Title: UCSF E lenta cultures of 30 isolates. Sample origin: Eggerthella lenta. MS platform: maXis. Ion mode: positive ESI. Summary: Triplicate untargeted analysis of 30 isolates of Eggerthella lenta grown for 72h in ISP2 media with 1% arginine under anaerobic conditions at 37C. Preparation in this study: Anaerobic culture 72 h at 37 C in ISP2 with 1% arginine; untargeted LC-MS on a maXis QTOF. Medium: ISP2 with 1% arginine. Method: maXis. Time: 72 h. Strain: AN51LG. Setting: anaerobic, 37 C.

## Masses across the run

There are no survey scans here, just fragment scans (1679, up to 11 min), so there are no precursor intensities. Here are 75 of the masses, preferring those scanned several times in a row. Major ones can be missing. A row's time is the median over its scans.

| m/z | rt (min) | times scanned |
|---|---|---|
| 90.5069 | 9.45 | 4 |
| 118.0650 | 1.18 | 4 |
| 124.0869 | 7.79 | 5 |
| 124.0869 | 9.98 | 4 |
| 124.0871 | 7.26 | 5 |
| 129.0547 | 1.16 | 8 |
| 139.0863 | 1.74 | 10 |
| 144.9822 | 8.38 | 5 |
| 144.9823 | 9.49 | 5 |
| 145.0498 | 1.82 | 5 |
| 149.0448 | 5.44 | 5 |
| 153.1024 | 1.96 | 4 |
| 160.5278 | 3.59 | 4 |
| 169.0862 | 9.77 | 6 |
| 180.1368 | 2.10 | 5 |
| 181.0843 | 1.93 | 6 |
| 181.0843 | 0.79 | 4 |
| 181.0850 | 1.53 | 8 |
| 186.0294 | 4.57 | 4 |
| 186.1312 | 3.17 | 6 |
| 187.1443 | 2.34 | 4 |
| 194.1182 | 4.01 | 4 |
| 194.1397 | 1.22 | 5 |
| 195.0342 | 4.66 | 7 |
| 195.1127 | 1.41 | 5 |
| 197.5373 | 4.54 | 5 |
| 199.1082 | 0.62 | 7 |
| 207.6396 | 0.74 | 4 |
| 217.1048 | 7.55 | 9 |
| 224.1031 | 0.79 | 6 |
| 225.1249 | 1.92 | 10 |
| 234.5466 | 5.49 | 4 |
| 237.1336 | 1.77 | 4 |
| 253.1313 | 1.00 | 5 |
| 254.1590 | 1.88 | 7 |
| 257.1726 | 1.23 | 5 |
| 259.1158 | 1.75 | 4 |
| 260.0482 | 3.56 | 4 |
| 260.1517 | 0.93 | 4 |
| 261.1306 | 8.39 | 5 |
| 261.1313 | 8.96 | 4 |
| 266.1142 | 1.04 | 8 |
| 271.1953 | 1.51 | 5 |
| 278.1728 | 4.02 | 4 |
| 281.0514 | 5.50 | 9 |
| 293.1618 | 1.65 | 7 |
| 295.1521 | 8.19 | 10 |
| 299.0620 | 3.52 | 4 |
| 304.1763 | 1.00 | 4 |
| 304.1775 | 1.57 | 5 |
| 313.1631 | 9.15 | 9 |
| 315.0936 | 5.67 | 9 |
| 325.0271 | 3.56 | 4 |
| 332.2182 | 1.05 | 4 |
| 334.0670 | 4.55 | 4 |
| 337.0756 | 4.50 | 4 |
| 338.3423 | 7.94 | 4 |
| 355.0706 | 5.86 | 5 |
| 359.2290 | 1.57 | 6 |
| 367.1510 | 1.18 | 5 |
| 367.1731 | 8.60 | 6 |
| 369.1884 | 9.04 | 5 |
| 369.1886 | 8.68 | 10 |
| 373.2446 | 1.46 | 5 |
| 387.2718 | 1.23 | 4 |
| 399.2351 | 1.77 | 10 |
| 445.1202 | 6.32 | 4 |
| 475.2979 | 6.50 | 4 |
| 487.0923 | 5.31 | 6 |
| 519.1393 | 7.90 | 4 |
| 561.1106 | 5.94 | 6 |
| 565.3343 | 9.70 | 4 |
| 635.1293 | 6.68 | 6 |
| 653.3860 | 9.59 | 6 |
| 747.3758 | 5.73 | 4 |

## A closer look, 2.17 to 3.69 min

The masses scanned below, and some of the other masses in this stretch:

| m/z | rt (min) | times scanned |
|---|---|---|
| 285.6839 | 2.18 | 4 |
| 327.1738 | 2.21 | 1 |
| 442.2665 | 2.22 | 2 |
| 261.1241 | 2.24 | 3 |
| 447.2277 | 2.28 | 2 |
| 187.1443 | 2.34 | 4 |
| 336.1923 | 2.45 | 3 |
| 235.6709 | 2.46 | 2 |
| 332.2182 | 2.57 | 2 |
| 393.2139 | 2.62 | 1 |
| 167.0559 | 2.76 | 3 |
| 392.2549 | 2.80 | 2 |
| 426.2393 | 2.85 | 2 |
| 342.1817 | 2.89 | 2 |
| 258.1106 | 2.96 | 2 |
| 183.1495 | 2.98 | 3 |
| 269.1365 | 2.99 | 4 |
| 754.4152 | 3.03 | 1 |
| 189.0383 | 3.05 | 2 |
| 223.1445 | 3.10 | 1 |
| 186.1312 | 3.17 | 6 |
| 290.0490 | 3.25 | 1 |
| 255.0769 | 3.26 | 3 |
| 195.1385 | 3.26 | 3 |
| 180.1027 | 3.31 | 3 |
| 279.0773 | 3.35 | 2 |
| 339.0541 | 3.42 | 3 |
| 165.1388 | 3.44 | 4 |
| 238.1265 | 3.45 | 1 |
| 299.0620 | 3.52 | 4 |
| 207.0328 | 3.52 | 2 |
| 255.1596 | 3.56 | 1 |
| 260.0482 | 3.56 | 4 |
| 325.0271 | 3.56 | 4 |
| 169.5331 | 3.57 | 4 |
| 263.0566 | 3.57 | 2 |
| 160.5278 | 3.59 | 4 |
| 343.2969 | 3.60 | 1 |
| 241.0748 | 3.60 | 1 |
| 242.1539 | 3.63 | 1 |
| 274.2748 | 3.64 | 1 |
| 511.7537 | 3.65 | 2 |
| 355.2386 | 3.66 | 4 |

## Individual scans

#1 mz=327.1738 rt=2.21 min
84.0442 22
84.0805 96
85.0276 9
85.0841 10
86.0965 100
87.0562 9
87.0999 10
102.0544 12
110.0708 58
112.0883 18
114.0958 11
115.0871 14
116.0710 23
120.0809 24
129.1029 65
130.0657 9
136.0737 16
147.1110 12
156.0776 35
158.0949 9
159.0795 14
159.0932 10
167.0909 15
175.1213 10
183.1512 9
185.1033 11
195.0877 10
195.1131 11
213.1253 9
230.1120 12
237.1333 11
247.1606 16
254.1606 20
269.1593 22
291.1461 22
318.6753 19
Losses from the precursor: C6H12O6 to 147.1110. Low-mass fragments fit 129.1029 C6H13N2O+, 120.0809 C8H10N+, 116.0710 C5H10NO2+, 115.0871 C5H11N2O+, 110.0708 C5H8N3+, 102.0544 C4H8NO2+, 87.0562 C3H7N2O+, 86.0965 C5H12N+, 84.0805 C5H10N+, 84.0442 C4H6NO+. Possible markers: 120.0809 (phenylalanine immonium), 110.0708 (histidine immonium), 86.0965 (leucine or isoleucine immonium).

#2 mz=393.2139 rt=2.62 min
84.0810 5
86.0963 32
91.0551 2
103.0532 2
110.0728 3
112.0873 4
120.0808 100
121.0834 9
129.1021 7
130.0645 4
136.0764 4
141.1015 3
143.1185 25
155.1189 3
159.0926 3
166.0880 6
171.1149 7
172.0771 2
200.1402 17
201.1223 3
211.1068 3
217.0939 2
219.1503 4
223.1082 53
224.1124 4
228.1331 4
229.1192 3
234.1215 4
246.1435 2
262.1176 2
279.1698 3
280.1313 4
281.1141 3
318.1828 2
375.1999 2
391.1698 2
Likely formula C19H28N4O5 ([M+H]+, ion C19H29N4O5+). Class: Polypeptides.
Assigned peaks: m/z 223.1082 C11H15N2O3+ | m/z 200.1402 C9H18N3O2+ | m/z 143.1185 C7H15N2O+ | m/z 136.0764 C8H10NO+ | m/z 130.0645 C9H8N+ | m/z 129.1021 C6H13N2O+ | m/z 120.0808 C8H10N+ | m/z 112.0873 C5H10N3+ | m/z 86.0963 C5H12N+ | m/z 84.0810 C5H10N+

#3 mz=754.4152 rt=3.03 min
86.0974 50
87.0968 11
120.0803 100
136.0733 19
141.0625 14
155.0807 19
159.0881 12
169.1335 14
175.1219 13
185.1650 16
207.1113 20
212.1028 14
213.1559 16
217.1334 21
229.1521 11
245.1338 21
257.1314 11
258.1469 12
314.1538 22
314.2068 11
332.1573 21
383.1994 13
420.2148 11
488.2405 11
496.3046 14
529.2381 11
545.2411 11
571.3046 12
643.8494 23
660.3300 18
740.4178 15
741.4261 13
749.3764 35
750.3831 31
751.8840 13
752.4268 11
Low-mass fragments fit 120.0803 C8H10N+, 86.0974 C5H12N+. Possible markers: 120.0803 (phenylalanine immonium), 86.0974 (leucine or isoleucine immonium).

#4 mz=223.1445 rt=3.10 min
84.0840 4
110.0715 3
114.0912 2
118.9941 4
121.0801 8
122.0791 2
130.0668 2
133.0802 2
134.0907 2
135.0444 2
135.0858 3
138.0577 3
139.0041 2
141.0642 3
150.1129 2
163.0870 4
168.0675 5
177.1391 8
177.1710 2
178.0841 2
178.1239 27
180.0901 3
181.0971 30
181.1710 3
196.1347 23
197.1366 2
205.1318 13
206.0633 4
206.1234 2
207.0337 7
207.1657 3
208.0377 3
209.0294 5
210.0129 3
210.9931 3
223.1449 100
Composition C12H19N2O2+; not identified further.
Assigned peaks: m/z 223.1449 C12H19N2O2+ precursor | m/z 196.1347 C11H18NO2+ | m/z 181.0971 C9H13N2O2+ | m/z 178.1239 C11H16NO+ | m/z 177.1391 C11H17N2+ | m/z 163.0870 C9H11N2O+ | m/z 135.0444 C8H7O2+ | m/z 114.0912 C6H12NO+

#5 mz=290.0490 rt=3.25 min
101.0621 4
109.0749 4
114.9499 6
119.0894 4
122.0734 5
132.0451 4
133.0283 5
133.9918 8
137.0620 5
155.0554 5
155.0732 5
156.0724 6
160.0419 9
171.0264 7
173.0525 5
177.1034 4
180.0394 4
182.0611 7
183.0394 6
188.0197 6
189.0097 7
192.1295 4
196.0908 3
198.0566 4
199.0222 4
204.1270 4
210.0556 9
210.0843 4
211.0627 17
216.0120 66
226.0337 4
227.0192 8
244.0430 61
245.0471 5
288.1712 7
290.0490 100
Likely formula C14H11NO4S ([M+H]+, ion C14H12NO4S+).
Ranked candidates for C14H11NO4S [M+H]+: O=C1C2=C(SCCC(C(=O)O)N2)C(=O)c2ccccc21 (in silico), p=0.20 | none of these, p=0.80
Assigned peaks: m/z 290.0490 C14H12NO4S+ precursor | m/z 244.0430 C13H10NO2S+ | m/z 226.0337 C13H8NOS+ | m/z 216.0120 C11H6NO2S+ | m/z 211.0627 C13H9NO2+• | m/z 210.0556 C13H8NO2+ | m/z 199.0222 C12H7OS+ | m/z 189.0097 C6H7NO4S+• | m/z 182.0611 C12H8NO+ | m/z 171.0264 C11H7S+ | m/z 133.9918 C3H4NO3S+ | m/z 133.0283 C8H5O2+ | m/z 132.0451 C8H6NO+

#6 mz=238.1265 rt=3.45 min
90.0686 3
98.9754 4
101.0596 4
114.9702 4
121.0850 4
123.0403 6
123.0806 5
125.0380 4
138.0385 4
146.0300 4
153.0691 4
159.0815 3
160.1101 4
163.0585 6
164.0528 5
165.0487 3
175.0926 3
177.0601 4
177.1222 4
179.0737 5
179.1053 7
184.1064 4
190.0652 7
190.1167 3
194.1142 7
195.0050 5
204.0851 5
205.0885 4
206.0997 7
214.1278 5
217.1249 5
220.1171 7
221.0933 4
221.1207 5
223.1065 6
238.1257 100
Best ion formula, uncertain: C13H20NOS+.

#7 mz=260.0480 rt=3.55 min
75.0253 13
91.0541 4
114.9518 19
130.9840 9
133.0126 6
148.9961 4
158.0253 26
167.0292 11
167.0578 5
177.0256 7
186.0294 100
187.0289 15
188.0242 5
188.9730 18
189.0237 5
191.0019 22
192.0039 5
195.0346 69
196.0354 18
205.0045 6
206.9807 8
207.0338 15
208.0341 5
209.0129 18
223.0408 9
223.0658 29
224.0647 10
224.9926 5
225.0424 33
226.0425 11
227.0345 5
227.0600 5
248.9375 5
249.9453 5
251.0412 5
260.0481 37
Likely metal adduct ion.

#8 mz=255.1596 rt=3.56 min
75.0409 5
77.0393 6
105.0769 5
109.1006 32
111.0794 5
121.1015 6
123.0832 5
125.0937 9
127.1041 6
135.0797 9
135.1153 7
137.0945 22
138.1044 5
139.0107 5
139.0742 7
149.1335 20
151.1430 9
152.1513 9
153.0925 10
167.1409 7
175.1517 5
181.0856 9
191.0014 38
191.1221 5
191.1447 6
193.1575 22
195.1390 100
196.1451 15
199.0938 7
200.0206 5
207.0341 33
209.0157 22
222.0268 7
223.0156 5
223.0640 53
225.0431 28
Best ion formula, uncertain: C14H23O4+.

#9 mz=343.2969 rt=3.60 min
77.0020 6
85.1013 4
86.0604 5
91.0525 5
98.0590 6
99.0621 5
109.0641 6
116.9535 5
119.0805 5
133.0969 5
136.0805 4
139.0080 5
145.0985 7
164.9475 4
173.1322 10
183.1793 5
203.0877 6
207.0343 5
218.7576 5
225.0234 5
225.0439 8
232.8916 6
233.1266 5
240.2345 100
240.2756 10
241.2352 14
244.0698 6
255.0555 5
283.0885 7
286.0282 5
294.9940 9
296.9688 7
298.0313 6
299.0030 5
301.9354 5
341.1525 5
Best ion formula, uncertain: C19H39N2O3+.

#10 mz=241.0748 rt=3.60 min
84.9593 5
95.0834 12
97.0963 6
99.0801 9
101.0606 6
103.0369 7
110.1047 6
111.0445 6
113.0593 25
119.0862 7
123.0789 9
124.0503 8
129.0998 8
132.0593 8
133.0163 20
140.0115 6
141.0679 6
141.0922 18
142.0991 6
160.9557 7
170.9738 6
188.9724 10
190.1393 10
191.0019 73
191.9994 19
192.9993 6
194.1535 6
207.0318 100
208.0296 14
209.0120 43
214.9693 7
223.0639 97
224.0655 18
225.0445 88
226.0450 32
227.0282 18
Likely siloxane background ion.

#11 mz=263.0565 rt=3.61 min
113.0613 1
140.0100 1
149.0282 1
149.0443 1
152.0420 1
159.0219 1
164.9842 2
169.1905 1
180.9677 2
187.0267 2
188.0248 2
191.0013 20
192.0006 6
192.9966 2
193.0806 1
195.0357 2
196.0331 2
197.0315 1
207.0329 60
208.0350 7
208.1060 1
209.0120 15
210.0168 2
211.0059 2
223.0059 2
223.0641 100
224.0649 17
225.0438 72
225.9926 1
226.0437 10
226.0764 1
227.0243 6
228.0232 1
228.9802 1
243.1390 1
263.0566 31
Likely siloxane background ion.

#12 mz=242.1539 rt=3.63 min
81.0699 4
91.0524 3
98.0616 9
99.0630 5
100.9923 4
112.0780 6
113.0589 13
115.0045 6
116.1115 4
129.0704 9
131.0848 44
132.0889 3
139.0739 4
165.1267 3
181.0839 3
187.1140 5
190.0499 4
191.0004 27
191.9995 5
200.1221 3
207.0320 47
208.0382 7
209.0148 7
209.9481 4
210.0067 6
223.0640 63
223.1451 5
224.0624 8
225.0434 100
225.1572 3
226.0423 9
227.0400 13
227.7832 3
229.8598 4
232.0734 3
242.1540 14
Composition C16H20NO+; not identified further. This scan alone may not settle the call. Some main peaks are unassigned, so the spectrum may be mixed.

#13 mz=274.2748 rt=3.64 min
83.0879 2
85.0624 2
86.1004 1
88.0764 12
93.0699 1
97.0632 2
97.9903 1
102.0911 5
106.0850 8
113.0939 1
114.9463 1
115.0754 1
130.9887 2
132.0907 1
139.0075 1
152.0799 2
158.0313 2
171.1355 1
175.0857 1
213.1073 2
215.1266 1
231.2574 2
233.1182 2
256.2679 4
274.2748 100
Composition C16H36NO2+; not identified further.

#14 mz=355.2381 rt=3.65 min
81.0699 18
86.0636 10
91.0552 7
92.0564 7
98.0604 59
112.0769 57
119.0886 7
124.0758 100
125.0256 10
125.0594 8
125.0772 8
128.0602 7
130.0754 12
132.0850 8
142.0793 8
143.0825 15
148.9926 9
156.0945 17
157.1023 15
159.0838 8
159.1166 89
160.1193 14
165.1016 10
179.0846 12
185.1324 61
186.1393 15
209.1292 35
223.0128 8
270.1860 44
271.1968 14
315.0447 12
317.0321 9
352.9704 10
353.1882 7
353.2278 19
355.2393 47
Composition C22H31N2O2+; not identified further.
Assigned peaks: m/z 355.2393 C22H31N2O2+ precursor | m/z 270.1860 C18H24NO+ | m/z 209.1292 C11H17N2O2+ | m/z 185.1324 C14H17+ | m/z 165.1016 C9H13N2O+ | m/z 159.1166 C12H15+ | m/z 157.1023 C12H13+ | m/z 156.0945 C12H12+• | m/z 143.0825 C6H11N2O2+ | m/z 125.0594 C7H9O2+ | m/z 124.0758 C7H10NO+ | m/z 112.0769 C6H10NO+ | m/z 98.0604 C5H8NO+ | m/z 91.0552 C7H7+ | m/z 81.0699 C6H9+

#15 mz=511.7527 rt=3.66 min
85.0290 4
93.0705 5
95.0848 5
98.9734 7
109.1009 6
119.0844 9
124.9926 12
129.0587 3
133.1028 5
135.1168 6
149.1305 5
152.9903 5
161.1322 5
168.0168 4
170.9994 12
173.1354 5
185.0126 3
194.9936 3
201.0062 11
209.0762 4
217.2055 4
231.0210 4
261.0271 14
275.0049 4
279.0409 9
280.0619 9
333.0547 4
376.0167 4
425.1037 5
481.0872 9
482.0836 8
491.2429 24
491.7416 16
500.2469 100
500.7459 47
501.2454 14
Low-mass fragments fit 135.1168 C10H15+, 109.1009 C8H13+.

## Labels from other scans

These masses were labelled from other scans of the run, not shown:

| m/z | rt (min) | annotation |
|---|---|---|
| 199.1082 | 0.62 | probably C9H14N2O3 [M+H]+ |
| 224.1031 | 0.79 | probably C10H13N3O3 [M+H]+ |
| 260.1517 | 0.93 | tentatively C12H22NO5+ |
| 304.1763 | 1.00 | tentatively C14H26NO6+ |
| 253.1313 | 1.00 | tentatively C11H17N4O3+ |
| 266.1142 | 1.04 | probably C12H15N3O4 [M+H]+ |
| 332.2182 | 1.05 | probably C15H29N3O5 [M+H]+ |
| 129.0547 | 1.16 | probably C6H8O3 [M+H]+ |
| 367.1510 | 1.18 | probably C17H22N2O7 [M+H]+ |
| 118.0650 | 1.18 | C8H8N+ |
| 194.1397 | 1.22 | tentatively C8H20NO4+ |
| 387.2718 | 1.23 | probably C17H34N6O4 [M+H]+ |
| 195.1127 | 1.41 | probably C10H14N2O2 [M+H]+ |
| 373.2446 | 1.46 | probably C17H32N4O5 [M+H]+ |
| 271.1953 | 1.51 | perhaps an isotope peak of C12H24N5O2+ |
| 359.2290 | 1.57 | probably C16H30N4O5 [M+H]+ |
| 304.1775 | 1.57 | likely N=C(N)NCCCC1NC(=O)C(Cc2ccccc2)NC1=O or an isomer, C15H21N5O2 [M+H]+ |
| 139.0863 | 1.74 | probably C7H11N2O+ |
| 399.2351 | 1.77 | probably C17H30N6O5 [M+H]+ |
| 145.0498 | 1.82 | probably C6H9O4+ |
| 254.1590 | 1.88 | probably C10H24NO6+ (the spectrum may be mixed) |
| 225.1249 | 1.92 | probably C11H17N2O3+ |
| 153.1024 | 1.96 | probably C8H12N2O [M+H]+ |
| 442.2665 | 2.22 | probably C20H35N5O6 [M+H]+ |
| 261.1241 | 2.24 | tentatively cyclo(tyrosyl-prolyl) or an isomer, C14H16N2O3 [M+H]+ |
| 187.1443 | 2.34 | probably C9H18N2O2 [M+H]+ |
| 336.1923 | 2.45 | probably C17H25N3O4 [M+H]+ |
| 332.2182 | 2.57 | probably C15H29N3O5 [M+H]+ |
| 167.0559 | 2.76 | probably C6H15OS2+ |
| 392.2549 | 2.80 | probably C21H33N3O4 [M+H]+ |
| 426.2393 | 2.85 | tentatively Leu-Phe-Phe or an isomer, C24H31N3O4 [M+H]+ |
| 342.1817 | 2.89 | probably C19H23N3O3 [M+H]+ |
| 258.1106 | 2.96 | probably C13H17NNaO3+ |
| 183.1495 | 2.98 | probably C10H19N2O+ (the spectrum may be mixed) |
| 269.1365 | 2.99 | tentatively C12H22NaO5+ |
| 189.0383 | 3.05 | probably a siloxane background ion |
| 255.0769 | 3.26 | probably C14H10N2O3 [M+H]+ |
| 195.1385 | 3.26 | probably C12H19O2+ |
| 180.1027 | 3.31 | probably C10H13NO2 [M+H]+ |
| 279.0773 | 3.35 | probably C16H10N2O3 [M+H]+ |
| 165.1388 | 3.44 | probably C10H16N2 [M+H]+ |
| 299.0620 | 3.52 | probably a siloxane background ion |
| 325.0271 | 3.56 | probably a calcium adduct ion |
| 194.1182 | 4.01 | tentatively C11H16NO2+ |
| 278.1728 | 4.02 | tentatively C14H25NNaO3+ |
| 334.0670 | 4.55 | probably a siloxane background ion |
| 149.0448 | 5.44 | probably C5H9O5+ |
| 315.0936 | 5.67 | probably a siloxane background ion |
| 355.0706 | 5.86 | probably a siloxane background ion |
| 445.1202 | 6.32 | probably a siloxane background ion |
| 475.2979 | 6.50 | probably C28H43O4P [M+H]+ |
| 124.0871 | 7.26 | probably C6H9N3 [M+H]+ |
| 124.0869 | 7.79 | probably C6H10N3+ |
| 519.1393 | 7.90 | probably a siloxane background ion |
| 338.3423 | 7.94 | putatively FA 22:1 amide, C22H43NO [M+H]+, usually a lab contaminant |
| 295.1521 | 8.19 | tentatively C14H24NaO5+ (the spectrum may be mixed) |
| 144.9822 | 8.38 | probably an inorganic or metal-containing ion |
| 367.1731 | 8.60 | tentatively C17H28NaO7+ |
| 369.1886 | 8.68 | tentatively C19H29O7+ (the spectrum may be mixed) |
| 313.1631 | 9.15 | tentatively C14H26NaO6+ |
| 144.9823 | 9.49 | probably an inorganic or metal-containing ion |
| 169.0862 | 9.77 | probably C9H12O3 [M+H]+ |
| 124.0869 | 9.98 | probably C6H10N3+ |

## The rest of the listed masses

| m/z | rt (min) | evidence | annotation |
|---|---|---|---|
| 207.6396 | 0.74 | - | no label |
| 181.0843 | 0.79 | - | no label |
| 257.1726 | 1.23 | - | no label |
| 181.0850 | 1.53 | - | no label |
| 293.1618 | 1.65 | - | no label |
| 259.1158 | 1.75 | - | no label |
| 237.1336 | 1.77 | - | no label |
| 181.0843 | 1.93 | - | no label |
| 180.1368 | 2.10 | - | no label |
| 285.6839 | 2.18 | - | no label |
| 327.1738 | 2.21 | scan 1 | no label |
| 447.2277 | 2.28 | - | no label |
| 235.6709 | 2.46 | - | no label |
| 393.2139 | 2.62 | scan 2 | probably C19H28N4O5 [M+H]+ |
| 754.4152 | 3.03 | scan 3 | no label |
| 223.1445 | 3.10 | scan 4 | C12H19N2O2+ |
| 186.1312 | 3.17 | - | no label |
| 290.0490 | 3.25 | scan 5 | probably C14H11NO4S [M+H]+ |
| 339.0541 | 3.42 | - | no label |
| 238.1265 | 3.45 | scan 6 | tentatively C13H20NOS+ |
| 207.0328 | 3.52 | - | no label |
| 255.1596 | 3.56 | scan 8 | tentatively C14H23O4+ |
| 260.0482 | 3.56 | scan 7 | probably a metal adduct ion |
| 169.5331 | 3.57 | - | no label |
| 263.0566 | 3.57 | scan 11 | probably a siloxane background ion |
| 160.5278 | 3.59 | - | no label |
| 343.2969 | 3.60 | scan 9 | tentatively C19H39N2O3+ |
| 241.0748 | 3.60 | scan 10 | probably a siloxane background ion |
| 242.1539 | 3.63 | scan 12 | probably C16H20NO+ (the spectrum may be mixed) |
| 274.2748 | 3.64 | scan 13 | probably C16H36NO2+ |
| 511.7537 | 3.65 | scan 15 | no label |
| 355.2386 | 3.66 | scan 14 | C22H31N2O2+ |
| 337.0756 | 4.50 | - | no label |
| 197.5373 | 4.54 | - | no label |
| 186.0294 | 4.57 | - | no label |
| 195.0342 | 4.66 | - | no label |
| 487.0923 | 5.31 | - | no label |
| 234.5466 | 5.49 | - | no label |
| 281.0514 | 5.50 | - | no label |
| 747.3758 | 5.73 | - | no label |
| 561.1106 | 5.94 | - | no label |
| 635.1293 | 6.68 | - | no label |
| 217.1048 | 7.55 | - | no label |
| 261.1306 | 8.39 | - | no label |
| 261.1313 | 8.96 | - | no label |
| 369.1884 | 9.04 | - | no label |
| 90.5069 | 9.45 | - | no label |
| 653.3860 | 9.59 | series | probably an ethoxylated polymer, one of a series 44.026 Da apart in neutral mass |
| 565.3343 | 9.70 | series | probably an ethoxylated polymer, one of a series 44.026 Da apart in neutral mass |